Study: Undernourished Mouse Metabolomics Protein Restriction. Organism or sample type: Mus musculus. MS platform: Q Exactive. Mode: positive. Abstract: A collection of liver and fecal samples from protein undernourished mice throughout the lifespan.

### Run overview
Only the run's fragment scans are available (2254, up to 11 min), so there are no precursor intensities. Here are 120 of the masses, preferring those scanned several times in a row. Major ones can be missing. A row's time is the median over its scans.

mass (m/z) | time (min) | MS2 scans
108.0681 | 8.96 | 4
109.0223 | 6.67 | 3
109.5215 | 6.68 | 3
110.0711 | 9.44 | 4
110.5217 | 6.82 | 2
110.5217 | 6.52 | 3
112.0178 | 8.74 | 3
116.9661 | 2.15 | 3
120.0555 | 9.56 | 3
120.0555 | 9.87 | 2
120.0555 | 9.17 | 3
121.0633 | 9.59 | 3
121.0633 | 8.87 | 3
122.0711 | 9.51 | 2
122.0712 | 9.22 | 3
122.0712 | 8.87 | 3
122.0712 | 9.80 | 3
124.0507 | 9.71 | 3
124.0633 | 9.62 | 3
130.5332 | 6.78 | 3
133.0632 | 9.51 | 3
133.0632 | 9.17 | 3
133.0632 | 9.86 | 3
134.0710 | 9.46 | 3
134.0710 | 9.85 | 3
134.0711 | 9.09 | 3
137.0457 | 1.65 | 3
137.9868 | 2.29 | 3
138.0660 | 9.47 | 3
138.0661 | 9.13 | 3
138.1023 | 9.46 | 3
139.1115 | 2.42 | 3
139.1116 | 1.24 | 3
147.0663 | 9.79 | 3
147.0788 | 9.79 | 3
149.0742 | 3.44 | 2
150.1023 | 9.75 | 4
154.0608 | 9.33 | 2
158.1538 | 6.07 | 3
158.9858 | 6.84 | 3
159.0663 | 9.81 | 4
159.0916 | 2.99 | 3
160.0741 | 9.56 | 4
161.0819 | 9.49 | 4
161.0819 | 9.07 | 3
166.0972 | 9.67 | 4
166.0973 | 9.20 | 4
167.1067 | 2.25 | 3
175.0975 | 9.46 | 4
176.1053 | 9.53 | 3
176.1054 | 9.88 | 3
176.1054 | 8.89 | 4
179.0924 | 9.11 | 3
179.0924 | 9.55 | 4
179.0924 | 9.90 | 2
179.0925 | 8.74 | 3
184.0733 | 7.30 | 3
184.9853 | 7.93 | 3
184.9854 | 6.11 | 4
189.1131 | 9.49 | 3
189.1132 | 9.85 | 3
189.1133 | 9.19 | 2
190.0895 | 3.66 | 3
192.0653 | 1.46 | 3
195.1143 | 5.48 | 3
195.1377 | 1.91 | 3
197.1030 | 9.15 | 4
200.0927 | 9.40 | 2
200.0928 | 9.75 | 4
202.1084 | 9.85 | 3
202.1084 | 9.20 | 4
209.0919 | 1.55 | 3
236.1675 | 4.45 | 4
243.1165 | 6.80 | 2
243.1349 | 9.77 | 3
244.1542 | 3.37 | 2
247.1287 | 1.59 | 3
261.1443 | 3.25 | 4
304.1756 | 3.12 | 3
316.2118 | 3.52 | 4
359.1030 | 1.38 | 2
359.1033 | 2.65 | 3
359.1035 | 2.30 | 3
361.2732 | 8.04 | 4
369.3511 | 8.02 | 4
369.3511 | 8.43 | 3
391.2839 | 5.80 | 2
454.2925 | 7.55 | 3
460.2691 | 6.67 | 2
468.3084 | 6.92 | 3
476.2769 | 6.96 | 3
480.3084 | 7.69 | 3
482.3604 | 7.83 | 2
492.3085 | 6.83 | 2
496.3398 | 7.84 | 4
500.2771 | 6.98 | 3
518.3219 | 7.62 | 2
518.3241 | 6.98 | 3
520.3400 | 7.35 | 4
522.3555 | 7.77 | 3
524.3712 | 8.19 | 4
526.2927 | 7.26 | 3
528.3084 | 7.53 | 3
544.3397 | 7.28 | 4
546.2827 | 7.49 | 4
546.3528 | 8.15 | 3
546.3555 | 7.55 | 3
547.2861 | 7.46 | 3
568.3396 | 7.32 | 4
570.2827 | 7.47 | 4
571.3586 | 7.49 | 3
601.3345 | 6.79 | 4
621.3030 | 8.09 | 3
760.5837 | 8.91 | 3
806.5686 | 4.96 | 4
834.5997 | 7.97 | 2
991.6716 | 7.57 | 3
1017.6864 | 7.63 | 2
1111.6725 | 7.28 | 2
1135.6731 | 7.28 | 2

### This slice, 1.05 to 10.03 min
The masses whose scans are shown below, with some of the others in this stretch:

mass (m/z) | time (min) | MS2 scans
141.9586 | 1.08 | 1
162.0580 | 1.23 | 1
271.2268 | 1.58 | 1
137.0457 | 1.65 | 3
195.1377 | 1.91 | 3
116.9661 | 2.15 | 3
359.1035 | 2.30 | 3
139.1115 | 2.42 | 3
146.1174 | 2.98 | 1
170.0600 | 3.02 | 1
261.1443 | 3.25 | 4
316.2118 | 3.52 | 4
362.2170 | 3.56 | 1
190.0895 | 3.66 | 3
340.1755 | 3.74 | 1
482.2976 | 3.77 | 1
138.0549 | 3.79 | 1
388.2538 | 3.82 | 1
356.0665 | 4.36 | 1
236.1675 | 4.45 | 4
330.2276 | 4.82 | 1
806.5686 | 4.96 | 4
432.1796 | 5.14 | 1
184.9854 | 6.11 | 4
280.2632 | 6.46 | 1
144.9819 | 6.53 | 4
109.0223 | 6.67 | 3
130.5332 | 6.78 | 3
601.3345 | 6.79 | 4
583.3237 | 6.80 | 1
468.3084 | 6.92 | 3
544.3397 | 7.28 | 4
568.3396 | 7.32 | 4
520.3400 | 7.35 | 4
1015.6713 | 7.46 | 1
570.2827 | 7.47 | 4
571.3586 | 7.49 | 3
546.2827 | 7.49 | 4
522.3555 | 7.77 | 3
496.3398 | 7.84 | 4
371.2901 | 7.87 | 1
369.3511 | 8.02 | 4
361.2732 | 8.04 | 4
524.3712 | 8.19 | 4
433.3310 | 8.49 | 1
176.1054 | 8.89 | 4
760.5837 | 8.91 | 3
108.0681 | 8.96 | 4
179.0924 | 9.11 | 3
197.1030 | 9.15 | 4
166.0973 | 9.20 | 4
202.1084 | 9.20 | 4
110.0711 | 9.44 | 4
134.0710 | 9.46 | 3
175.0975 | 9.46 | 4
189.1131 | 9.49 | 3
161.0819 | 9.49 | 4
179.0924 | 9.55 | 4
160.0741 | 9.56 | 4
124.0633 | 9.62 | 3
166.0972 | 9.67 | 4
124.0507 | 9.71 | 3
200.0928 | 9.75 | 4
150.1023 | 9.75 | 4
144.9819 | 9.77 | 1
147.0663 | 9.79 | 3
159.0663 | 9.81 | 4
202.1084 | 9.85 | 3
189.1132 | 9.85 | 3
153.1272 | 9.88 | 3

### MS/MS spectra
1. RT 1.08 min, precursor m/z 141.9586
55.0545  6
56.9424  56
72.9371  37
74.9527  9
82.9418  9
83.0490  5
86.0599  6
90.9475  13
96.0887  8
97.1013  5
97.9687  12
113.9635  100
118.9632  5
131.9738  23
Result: Likely iron adduct ion: FeC3H4NO2+.

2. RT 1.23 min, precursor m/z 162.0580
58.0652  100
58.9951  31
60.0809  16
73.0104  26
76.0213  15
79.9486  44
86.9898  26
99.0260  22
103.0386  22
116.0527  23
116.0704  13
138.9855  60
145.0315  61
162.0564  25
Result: C6H12NO2S+; most likely C6H11NO2S as [M+H]+. No structure assigned. Likely class: Carboxylic acids and derivatives.
Chance of each structure for C6H11NO2S [M+H]+: CC1(C)NC(C(=O)O)CS1 (0.13) | 2-ethyl-1,3-thiazolidine-4-carboxylic acid, CCC1NC(C(=O)O)CS1 (0.12) | something else (0.75)
Fragment ions: 162.0564 = precursor | 145.0315 = C6H9O2S+ (NH3 lost) | 116.0704 = C5H10NO2+ (CH2S lost) | 116.0527 = C5H10NS+ (CH2O2 lost) | 99.0260 = C5H7S+ (CH5NO2 lost) | 86.9898 = C3H3OS+ (C3H9NO lost) | 76.0213 = C2H6NS+ (C4H6O2 lost) | 73.0104 = C3H5S+ (C3H7NO2 lost) | 60.0809 = C3H10N+ (C3H2O2S lost) | 58.9951 = C2H3S+ (C4H9NO2 lost) | 58.0652 = C3H8N+ (C3H4O2S lost)

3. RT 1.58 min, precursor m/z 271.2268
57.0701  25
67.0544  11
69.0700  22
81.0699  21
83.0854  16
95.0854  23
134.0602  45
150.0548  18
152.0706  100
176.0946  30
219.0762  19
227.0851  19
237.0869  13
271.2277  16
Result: Composition C16H31O3+; not identified further. A better scan would help confirm this.

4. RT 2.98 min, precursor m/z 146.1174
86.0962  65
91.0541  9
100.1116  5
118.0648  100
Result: Composition C7H16NO2+; not identified further.

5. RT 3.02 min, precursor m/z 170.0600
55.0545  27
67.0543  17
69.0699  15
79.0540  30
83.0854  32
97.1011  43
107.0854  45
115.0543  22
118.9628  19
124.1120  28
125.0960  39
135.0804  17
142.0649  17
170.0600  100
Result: Composition C11H8NO+; not identified further. A better scan would help confirm this.

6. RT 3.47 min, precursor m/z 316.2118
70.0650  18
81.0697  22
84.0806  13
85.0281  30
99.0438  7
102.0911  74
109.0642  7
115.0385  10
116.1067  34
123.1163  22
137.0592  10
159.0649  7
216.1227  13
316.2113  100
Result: acylcarnitine; CAR 9:1;O; C16H29NO5; [M+H]+.
Fragment ions: 316.2113 = precursor | 216.1227 = C10H18NO4+ (C6H12O lost) | 159.0649 = C7H11O4+ (C9H19NO lost) | 137.0592 = C8H9O2+ | 123.1163 = C9H15+ (C7H15NO5 lost) | 116.1067 = C6H14NO+ | 115.0385 = C5H7O3+ | 109.0642 = C7H9O+ | 102.0911 = C5H12NO+ | 99.0438 = C5H7O2+ | 85.0281 = C4H5O2+ | 84.0806 = C5H10N+ | 81.0697 = C6H9+ | 70.0650 = C4H8N+

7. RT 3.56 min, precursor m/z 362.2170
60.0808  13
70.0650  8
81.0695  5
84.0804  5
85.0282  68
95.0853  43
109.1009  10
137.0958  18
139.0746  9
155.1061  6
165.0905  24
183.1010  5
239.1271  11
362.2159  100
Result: Composition C17H32NO7+; not identified further. Likely class: Fatty Acyls.
Fragment ions: 362.2159 = precursor | 183.1010 = C10H15O3+ (C7H17NO4 lost) | 165.0905 = C10H13O2+ | 155.1061 = C9H15O2+ | 139.0746 = C8H11O2+ | 137.0958 = C9H13O+ | 109.1009 = C8H13+ | 95.0853 = C7H11+ | 85.0282 = C4H5O2+ | 84.0804 = C5H10N+ | 81.0695 = C6H9+ | 70.0650 = C4H8N+ | 60.0808 = C3H10N+

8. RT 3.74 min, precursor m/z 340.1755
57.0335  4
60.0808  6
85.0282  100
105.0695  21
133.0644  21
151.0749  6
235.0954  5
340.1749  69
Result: Ion formula probably C17H26NO6+.
Fragment ions: 340.1749 = precursor | 235.0954 = C13H15O4+ (C4H11NO2 lost) | 151.0749 = C9H11O2+ (C8H15NO4 lost) | 133.0644 = C9H9O+ | 105.0695 = C8H9+ | 85.0282 = C4H5O2+ | 60.0808 = C3H10N+ | 57.0335 = C3H5O+

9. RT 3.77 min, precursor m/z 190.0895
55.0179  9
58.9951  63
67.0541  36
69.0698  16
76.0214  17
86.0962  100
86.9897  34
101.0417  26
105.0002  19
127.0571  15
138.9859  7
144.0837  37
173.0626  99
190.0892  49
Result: C8H16NO2S+; most likely C8H15NO2S as [M+H]+. No structure assigned. Likely class: Carboxylic acids and derivatives.
Chance of each structure for C8H15NO2S [M+H]+: 2-(2-methylpropyl)-1,3-thiazolidine-4-carboxylic acid, CC(C)CC1NC(C(=O)O)CS1 (0.35) | 2-butyl-1,3-thiazolidine-4-carboxylic acid, CCCCC1NC(C(=O)O)CS1 (0.17) | 2-butan-2-yl-1,3-thiazolidine-4-carboxylic acid, CCC(C)C1NC(C(=O)O)CS1 (0.03) | something else (0.45)
Fragment ions: 190.0892 = precursor | 173.0626 = C8H13O2S+ (NH3 lost) | 144.0837 = C7H14NS+ (CH2O2 lost) | 127.0571 = C7H11S+ (CH5NO2 lost) | 105.0002 = C3H5O2S+ (C5H11N lost) | 101.0417 = C5H9S+ (C3H7NO2 lost) | 86.9897 = C3H3OS+ (C5H13NO lost) | 86.0962 = C5H12N+ (C3H4O2S lost) | 76.0214 = C2H6NS+ (C6H10O2 lost) | 69.0698 = C5H9+ (C3H7NO2S lost) | 67.0541 = C5H7+ (C3H9NO2S lost) | 58.9951 = C2H3S+ (C6H13NO2 lost) | 55.0179 = C3H3O+ (C5H13NOS lost)

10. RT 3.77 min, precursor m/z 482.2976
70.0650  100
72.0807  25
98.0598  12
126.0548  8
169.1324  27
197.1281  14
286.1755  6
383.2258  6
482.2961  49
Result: C23H40N5O6+; most likely C23H39N5O6 as [M+H]+. No structure assigned. Likely class: Polypeptides.
Chance of each structure for C23H39N5O6 [M+H]+: CC(NC(=O)C(NC(=O)C1CCCN1C(=O)C1CCCN1C(=O)C(N)C(C)C)C(C)C)C(=O)O (in silico) (0.23) | something else (0.77)
Fragment ions: 482.2961 = precursor | 286.1755 = C13H24N3O4+ (C10H16N2O2 lost) | 197.1281 = C10H17N2O2+ | 169.1324 = C9H17N2O+ | 126.0548 = C6H8NO2+ | 98.0598 = C5H8NO+ | 72.0807 = C4H10N+ | 70.0650 = C4H8N+

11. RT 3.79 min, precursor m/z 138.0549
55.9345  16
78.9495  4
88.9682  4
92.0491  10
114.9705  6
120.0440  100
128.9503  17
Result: Composition C7H8NO2+; not identified further. Likely class: Benzene and substituted derivatives.
Fragment ions: 120.0440 = C7H6NO+ (H2O lost) | 92.0491 = C6H6N+ (CH2O2 lost)

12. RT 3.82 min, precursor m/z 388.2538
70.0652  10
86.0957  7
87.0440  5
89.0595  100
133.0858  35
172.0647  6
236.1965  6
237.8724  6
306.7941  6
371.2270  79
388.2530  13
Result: Likely Octaethylene glycol, OCCOCCOCCOCCOCCOCCOCCOCCO (C16H34O9, [M+NH4]+). Likely class: Organooxygen compounds.
Chance of each structure for C16H34O9 [M+NH4]+: Octaethylene glycol, OCCOCCOCCOCCOCCOCCOCCOCCO (0.89) | something else (0.11)
Fragment ions: 388.2530 = precursor | 371.2270 = C16H35O9+ (NH3 lost) | 133.0858 = C6H13O3+ (piece *CCOCCOCCO) | 89.0595 = C4H9O2+ (piece *CCOCCO) | 87.0440 = C4H7O2+

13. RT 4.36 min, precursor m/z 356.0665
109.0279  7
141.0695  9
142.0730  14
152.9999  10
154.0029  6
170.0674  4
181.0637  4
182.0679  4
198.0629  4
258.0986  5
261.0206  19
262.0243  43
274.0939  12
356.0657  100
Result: Likely calcium adduct ion: CaC10H21N2O7Cl+.

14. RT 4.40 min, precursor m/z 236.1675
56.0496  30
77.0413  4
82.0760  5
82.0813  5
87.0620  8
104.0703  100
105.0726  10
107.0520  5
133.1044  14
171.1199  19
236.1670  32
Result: Candidate ion formulas, none certain: C11H26NO2S+, score 0.85. The first would be C11H25NO2S as [M+H]+. Under C11H26NO2S+: fragment formulas: 171.1199 C10H19S+, 133.1044 C7H17S+, 107.0520 C4H11OS+, 104.0703 C4H10NO2+, 77.0413 C3H9S+, 56.0496 C3H6N+.

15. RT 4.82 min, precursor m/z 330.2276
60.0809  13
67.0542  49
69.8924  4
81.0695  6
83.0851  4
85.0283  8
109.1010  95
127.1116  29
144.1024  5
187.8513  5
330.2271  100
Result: C17H32NO5+; most likely C17H31NO5 as [M+H]+. No structure assigned.
Fragment ions: 330.2271 = precursor | 144.1024 = C7H14NO2+ (C10H18O3 lost) | 127.1116 = C8H15O+ | 109.1010 = C8H13+ | 85.0283 = C4H5O2+ | 83.0851 = C6H11+ | 81.0695 = C6H9+ | 67.0542 = C5H7+ | 60.0809 = C3H10N+

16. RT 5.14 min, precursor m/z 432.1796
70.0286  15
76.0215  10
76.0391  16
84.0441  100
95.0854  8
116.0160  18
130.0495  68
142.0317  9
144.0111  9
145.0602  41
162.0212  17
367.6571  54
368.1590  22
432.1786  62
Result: Fragments with one fitting formula: 145.0602 C5H9N2O3+, 130.0495 C5H8NO3+, 95.0854 C7H11+, 84.0441 C4H6NO+, 76.0391 C2H6NO2+, 70.0286 C3H4NO+. Possible markers: 84.0441 (glutamate or glutamine fragment).

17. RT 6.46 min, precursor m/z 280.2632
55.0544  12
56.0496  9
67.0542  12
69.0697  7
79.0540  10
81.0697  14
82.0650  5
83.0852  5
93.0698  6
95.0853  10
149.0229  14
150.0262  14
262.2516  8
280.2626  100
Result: Composition C18H34NO+; not identified further.
Fragment ions: 280.2626 = precursor | 262.2516 = C18H32N+ (H2O lost) | 95.0853 = C7H11+ (C11H23NO lost) | 93.0698 = C7H9+ (C11H25NO lost) | 83.0852 = C6H11+ (C12H23NO lost) | 82.0650 = C5H8N+ (C13H26O lost) | 81.0697 = C6H9+ (C12H25NO lost) | 79.0540 = C6H7+ | 69.0697 = C5H9+ | 67.0542 = C5H7+ | 56.0496 = C3H6N+ | 55.0544 = C4H7+

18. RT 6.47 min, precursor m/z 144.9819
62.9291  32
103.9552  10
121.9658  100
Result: Reads as inorganic or metal-containing ion.

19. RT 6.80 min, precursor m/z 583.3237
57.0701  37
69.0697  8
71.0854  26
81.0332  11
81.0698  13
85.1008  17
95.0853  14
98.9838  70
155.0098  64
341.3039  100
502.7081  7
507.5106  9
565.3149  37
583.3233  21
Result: Likely the lipid LPI 18:0 (C27H53O12P, [M+H-H2O]+).
Fragment ions: 583.3233 = precursor | 341.3039 = C21H41O3+ | 155.0098 = C3H8O5P+ | 98.9838 = H4O4P+ | 95.0853 = C7H11+ | 85.1008 = C6H13+ | 81.0698 = C6H9+ | 81.0332 = C5H5O+ | 71.0854 = C5H11+ | 69.0697 = C5H9+ | 57.0701 = C4H9+

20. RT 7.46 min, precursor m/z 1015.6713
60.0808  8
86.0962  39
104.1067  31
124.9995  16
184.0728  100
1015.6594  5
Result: Fragments with one fitting formula: 104.1067 C5H14NO+, 86.0962 C5H12N+, 60.0808 C3H10N+. Possible markers: 104.1067 (choline).

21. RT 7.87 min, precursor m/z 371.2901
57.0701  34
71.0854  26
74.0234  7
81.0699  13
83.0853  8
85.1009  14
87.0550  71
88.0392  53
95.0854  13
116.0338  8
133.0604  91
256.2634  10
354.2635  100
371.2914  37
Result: [M+H]+ of C20H38N2O4; probably 4-amino-2-(hexadecanoylamino)-4-oxobutanoic acid, CCCCCCCCCCCCCCCC(=O)NC(CC(N)=O)C(=O)O or a near isomer. Likely class: Carboxylic acids and derivatives.
Fragment ions: 371.2914 = precursor | 354.2635 = C20H36NO4+ (NH3 lost) | 256.2634 = C16H34NO+ (C4H5NO3 lost) | 133.0604 = C4H9N2O3+ | 116.0338 = C4H6NO3+ | 95.0854 = C7H11+ | 88.0392 = C3H6NO2+ | 87.0550 = C3H7N2O+ | 85.1009 = C6H13+ | 83.0853 = C6H11+ | 81.0699 = C6H9+ | 74.0234 = C2H4NO2+ | 71.0854 = C5H11+ | 57.0701 = C4H9+

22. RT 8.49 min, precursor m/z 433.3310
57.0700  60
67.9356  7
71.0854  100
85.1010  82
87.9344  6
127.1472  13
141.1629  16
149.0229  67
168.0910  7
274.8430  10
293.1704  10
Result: C27H45O4+; most likely C27H44O4 as [M+H]+. No structure assigned. Likely class: Benzene and substituted derivatives.
Chance of each structure for C27H44O4 [M+H]+: CC(C)CCCCCCCOC(=O)c1ccccc1C(=O)OCCCCCCC(C)C (0.14) | 2-O-decyl 1-O-nonyl benzene-1,2-dicarboxylate, CCCCCCCCCCOC(=O)c1ccccc1C(=O)OCCCCCCCCC (0.09) | something else (0.77)
Fragment ions: 149.0229 = C8H5O3+ | 141.1629 = C10H21+ | 127.1472 = C9H19+ | 85.1010 = C6H13+ | 71.0854 = C5H11+ | 57.0700 = C4H9+

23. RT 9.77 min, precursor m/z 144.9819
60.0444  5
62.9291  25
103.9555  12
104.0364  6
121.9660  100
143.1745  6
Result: Reads as inorganic or metal-containing ion.

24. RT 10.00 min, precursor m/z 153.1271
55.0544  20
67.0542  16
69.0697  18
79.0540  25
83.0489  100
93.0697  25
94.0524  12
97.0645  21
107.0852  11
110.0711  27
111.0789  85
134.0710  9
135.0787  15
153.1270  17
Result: Tentatively 2,4-Decadienal, CCCCCC=CC=CC=O or a related isomer (C10H16O, [M+H]+).
Fragment ions: 153.1270 = precursor | 107.0852 = C8H11+ (C2H6O lost) | 97.0645 = C6H9O+ (C4H8 lost) | 93.0697 = C7H9+ (C3H8O lost) | 83.0489 = C5H7O+ (C5H10 lost) | 79.0540 = C6H7+ (C4H10O lost) | 69.0697 = C5H9+ (C5H8O lost) | 67.0542 = C5H7+ (C5H10O lost) | 55.0544 = C4H7+ (C6H10O lost)

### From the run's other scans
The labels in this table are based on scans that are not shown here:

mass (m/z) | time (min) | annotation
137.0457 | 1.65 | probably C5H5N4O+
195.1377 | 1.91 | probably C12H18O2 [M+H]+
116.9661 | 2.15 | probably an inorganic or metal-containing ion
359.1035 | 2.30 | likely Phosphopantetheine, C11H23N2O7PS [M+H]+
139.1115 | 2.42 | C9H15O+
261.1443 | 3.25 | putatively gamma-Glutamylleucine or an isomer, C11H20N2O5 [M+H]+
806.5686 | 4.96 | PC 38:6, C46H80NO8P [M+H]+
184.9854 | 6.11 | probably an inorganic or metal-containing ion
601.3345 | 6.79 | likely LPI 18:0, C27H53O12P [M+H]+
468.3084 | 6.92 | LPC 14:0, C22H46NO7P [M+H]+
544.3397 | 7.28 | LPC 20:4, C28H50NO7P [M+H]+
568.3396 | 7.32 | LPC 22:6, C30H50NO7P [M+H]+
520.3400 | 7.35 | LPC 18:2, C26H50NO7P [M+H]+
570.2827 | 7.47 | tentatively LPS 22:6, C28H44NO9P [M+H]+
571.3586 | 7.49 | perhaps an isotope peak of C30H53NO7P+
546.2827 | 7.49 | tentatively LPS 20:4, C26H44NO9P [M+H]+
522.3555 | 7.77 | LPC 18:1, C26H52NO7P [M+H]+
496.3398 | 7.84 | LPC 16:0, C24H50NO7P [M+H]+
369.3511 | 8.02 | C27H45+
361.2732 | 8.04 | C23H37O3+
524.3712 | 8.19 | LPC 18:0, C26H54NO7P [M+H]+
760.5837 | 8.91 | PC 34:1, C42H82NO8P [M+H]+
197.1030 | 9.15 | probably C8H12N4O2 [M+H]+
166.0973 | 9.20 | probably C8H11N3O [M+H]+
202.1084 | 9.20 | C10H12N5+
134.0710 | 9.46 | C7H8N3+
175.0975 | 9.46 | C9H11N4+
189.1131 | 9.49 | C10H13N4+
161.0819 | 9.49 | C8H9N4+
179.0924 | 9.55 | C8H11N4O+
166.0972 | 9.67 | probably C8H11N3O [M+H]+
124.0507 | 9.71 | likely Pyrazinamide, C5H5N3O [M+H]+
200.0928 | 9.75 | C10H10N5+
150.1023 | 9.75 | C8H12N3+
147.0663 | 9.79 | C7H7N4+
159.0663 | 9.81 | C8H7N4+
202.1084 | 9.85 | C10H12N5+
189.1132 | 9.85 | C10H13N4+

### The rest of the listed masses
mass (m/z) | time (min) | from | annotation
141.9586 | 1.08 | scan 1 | probably an iron adduct ion
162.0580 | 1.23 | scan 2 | probably C6H11NO2S [M+H]+
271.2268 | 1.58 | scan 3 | probably C16H31O3+
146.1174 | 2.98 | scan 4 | probably C7H16NO2+
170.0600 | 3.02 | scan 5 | probably C11H8NO+
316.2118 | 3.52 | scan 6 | CAR 9:1;O, C16H29NO5 [M+H]+
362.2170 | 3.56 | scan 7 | C17H32NO7+
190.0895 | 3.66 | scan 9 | probably C8H15NO2S [M+H]+
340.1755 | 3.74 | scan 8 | tentatively C17H26NO6+
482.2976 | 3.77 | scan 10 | probably C23H39N5O6 [M+H]+
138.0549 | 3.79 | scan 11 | C7H8NO2+
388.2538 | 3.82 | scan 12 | likely Octaethylene glycol, C16H34O9 [M+NH4]+, usually a lab contaminant
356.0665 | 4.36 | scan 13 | probably a calcium adduct ion
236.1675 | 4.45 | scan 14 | not assigned
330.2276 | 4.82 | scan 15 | probably C17H31NO5 [M+H]+
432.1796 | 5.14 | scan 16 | not assigned
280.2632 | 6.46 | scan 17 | C18H34NO+
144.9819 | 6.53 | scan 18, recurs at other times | probably an inorganic or metal-containing ion (perhaps background, or a peak's tail)
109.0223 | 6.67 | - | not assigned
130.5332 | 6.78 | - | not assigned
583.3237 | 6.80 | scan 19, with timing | probably [M+H-H2O]+ of the molecule that gives 601.3345 (likely LPI 18:0)
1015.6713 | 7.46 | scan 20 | not assigned
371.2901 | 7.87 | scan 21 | likely 4-amino-2-(hexadecanoylamino)-4-oxobutanoic acid or an isomer, C20H38N2O4 [M+H]+
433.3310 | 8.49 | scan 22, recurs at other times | probably C27H44O4 [M+H]+ (perhaps background, or a peak's tail)
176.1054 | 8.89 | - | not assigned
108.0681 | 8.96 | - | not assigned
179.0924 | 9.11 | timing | probably [M+H-H2O]+ of the molecule that gives 197.1030 (C8H12N4O2)
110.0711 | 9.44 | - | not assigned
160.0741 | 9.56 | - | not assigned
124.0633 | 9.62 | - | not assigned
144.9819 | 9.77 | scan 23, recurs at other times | probably an inorganic or metal-containing ion (perhaps background, or a peak's tail)
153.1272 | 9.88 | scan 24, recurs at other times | tentatively 2,4-Decadienal or an isomer, C10H16O [M+H]+ (perhaps background, or a peak's tail)

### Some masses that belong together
- At 6.79 min, 2 masses probably come from one molecule, likely LPI 18:0 (C27H53O12P): 601.3345 [M+H]+ and 583.3237 [M+H-H2O]+.
- At 9.15 min, 2 masses probably come from one molecule, C8H12N4O2: 197.1030 [M+H]+ and 179.0924 [M+H-H2O]+.